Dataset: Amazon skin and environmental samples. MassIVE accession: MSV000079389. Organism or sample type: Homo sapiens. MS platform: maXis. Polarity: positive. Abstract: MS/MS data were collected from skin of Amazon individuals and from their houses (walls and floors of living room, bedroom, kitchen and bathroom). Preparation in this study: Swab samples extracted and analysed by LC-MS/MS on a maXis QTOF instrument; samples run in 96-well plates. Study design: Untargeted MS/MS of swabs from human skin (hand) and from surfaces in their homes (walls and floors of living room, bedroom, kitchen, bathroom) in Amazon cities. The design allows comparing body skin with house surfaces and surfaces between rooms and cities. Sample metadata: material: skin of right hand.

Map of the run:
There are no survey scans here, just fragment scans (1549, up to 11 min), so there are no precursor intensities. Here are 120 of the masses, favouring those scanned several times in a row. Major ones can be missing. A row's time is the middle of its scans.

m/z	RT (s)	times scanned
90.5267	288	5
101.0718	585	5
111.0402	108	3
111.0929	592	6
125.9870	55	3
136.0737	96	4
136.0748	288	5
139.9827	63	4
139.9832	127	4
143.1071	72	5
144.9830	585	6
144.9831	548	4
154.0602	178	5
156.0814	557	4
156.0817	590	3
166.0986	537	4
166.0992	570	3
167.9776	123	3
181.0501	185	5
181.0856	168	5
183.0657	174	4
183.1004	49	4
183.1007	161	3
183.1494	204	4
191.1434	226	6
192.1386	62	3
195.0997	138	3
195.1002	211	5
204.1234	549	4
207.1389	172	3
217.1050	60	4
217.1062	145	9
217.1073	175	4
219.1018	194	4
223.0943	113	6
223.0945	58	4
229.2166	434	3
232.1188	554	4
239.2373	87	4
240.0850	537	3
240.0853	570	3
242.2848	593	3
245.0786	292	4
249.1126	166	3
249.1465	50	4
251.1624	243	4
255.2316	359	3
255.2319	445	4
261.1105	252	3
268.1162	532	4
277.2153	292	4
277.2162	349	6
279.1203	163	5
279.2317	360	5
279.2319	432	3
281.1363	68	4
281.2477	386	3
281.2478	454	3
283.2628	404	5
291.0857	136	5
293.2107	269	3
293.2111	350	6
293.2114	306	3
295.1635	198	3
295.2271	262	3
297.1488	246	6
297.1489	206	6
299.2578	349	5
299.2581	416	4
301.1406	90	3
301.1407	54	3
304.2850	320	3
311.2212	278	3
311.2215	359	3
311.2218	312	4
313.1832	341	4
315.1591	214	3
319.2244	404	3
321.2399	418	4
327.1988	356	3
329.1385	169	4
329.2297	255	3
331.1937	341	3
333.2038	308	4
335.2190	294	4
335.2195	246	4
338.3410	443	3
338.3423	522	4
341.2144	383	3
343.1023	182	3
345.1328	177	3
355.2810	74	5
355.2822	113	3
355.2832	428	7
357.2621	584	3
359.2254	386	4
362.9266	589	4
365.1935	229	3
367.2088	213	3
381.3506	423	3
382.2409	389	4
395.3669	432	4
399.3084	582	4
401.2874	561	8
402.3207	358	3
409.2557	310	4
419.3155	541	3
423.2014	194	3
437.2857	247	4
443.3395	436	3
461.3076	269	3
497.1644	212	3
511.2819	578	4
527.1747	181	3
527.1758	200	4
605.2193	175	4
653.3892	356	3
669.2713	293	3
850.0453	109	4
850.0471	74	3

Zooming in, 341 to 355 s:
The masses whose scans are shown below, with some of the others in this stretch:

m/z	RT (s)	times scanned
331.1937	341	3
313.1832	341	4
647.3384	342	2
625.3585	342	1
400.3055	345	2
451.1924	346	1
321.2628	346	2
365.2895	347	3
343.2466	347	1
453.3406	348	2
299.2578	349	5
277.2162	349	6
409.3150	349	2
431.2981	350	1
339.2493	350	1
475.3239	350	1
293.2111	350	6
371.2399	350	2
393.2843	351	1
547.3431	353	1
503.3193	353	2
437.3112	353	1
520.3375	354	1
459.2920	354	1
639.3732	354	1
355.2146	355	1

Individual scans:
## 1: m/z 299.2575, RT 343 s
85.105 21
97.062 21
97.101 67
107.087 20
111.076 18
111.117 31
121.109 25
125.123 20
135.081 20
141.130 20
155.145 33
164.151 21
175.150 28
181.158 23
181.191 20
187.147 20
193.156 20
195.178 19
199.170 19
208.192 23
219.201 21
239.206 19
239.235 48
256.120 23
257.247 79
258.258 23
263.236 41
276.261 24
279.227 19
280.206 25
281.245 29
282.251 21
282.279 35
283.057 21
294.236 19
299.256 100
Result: Best ion formula, uncertain: C18H35O3+. Some main peaks are unassigned, so the spectrum may be mixed.

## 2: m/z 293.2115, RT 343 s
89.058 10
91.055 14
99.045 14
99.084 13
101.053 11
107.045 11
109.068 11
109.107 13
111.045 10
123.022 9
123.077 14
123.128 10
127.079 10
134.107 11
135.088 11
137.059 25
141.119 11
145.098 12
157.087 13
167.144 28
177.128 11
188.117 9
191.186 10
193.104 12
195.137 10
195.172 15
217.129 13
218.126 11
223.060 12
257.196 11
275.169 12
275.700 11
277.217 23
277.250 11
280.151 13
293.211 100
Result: Best ion formula, uncertain: C18H29O3+.

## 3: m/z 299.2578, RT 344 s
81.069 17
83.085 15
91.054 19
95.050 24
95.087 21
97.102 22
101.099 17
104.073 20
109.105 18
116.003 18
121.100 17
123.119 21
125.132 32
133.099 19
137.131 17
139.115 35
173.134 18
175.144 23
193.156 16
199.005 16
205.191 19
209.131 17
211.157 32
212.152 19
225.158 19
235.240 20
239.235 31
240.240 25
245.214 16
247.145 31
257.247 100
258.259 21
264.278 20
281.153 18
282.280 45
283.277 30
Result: The ion is C18H35O3+. Some main peaks are unassigned, so the spectrum may be mixed.

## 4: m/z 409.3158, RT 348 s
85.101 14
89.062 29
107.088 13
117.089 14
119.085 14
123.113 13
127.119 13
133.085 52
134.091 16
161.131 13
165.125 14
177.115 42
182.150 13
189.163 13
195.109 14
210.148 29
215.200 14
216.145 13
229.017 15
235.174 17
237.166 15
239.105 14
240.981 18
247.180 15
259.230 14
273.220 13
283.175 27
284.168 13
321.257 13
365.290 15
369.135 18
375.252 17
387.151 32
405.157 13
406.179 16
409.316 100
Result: Best ion formula, uncertain: C21H45O7+. Some main peaks are unassigned, so the spectrum may be mixed.

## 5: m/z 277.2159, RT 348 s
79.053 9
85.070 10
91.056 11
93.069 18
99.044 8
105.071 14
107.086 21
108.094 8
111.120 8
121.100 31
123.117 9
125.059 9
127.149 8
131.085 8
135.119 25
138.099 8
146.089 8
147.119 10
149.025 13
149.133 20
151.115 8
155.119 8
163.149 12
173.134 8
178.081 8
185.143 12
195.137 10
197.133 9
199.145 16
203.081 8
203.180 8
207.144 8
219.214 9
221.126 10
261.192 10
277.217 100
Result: The ion is C18H29O2+.

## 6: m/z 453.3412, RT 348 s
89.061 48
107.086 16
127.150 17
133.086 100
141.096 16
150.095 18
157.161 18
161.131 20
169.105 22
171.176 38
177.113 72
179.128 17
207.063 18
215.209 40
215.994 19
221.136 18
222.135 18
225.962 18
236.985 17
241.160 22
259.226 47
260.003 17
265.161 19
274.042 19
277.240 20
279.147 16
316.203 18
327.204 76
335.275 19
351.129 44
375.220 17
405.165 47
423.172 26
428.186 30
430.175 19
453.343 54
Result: Best ion formula, uncertain: C23H49O8+. This scan alone may not settle the call. Some main peaks are unassigned, so the spectrum may be mixed.

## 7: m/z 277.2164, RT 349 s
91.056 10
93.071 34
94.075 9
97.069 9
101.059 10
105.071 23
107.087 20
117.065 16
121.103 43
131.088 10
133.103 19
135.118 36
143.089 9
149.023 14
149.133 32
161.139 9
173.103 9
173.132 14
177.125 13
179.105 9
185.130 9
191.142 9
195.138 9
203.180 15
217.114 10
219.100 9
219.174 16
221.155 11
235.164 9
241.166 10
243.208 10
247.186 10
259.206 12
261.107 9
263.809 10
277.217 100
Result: The ion is C18H29O2+. This scan alone may not settle the call.

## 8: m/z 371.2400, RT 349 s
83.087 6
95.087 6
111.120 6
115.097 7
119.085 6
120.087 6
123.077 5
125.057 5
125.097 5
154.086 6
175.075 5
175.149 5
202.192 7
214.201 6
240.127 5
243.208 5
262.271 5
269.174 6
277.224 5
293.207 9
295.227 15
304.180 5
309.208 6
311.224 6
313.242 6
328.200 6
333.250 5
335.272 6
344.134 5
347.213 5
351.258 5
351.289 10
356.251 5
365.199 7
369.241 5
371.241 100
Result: Best ion formula, uncertain: C18H36NaO6+. This ion alone may not settle the call.

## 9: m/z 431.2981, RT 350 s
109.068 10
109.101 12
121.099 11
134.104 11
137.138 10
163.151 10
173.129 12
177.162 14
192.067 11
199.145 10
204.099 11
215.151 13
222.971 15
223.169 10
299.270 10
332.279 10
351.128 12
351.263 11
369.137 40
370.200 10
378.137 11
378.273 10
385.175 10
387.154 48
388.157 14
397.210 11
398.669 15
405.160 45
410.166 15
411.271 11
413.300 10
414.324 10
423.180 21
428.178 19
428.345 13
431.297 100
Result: Small ions: 109.101 C8H13+. Formula: undetermined. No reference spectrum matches.

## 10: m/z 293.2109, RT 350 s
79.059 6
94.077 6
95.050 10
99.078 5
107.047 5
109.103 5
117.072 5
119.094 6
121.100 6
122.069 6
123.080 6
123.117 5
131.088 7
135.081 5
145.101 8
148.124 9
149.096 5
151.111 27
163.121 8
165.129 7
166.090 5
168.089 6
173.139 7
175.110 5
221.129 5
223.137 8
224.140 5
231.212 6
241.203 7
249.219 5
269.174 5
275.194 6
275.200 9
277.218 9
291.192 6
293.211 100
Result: C18H29O3+; most likely C18H28O3 as [M+H]+. No structure assigned.

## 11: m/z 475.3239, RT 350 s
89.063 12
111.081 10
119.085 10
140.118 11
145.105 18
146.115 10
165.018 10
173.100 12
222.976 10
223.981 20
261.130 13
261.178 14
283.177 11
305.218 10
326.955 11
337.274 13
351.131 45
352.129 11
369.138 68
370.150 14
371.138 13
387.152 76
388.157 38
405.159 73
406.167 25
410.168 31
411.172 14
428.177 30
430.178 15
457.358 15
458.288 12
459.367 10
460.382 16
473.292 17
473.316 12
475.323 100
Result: The ion is C23H48NaO8+. This ion alone may not settle the call. Some main peaks are unassigned, so the spectrum may be mixed.

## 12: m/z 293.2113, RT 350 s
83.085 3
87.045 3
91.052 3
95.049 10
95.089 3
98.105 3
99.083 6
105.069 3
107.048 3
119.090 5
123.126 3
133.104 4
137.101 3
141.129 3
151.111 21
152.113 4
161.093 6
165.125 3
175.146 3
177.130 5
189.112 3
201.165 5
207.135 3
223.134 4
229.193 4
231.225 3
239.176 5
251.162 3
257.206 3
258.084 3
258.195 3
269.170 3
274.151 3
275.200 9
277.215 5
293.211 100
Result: The ion is C18H29O3+.

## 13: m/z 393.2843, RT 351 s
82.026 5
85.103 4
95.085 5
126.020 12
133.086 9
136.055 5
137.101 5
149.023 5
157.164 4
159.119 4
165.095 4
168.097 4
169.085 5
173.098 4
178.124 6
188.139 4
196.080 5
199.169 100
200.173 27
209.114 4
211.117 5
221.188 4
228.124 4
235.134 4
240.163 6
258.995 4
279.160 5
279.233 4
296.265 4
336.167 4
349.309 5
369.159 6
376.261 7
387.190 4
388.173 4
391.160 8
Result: Candidate ion formulas, none certain: C21H37N4O3+, score 0.44; C20H41O7+, score 0.30. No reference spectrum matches.

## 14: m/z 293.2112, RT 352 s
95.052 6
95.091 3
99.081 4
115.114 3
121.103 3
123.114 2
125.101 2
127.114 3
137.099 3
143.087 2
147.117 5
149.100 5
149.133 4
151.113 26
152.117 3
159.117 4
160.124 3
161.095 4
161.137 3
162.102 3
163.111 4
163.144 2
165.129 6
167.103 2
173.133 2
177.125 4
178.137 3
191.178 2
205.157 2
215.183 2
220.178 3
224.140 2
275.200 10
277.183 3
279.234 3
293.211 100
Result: The ion is C18H29O3+. Estimated probability 0.99.
Chance of each structure for C18H28O3 [M+H]+: 12,13(S)-EOTrE, CCC=CCC1OC1=CC=CCCCCCCCC(=O)O (7%); Mueggelone, CCC=CCC1OC1C=CC1CCCCCCCC(=O)O1 (7%); none of these (86%)
Annotated peaks: 293.211 C18H29O3+ precursor; 275.200 C18H27O2+; 173.133 C13H17+; 163.111 C11H15O+; 159.117 C12H15+; 151.113 C10H15O+; 149.133 C11H17+; 147.117 C11H15+; 143.087 C11H11+; 99.081 C6H11O+

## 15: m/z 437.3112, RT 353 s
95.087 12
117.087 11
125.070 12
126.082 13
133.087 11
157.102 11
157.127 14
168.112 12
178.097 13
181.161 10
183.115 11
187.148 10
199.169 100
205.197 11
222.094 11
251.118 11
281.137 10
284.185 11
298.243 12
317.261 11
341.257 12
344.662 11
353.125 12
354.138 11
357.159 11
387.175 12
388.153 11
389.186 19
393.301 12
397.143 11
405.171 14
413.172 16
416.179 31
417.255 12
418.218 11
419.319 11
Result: Best ion formula, uncertain: C22H45O8+. Some main peaks are unassigned, so the spectrum may be mixed.

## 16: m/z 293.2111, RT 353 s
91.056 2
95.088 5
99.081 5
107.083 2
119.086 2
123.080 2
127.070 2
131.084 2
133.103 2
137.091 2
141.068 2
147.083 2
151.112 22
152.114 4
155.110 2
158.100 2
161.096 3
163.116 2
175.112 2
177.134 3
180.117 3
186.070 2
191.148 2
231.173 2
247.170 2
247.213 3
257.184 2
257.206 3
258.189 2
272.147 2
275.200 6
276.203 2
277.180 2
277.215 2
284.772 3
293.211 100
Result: The ion is C18H29O3+. Estimated probability 0.91.
Annotated peaks: 293.211 C18H29O3+ precursor; 277.180 C17H25O3+; 275.200 C18H27O2+; 247.170 C16H23O2+; 231.173 C16H23O+; 175.112 C12H15O+; 161.096 C11H13O+; 151.112 C10H15O+; 123.080 C8H11O+; 119.086 C9H11+; 99.081 C6H11O+

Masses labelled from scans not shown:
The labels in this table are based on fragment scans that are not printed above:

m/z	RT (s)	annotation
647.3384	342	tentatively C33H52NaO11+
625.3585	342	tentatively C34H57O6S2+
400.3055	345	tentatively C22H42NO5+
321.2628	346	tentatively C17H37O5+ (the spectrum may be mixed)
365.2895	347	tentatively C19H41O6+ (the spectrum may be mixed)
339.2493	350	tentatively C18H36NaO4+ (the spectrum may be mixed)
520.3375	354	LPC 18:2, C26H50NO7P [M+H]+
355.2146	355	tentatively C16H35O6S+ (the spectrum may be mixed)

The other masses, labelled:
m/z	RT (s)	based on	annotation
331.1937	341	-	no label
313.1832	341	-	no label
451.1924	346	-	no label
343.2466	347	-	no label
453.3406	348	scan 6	tentatively C23H49O8+ (the spectrum may be mixed)
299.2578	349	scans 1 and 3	tentatively C18H35O3+ (the spectrum may be mixed)
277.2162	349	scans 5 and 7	probably C18H29O2+
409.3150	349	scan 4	tentatively C21H45O7+ (the spectrum may be mixed)
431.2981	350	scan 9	no label
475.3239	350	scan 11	probably C23H48NaO8+ (the spectrum may be mixed)
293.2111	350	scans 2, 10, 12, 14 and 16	probably C18H28O3 [M+H]+
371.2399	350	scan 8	tentatively C18H36NaO6+
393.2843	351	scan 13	no label
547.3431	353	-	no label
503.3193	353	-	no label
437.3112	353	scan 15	tentatively C22H45O8+ (the spectrum may be mixed)
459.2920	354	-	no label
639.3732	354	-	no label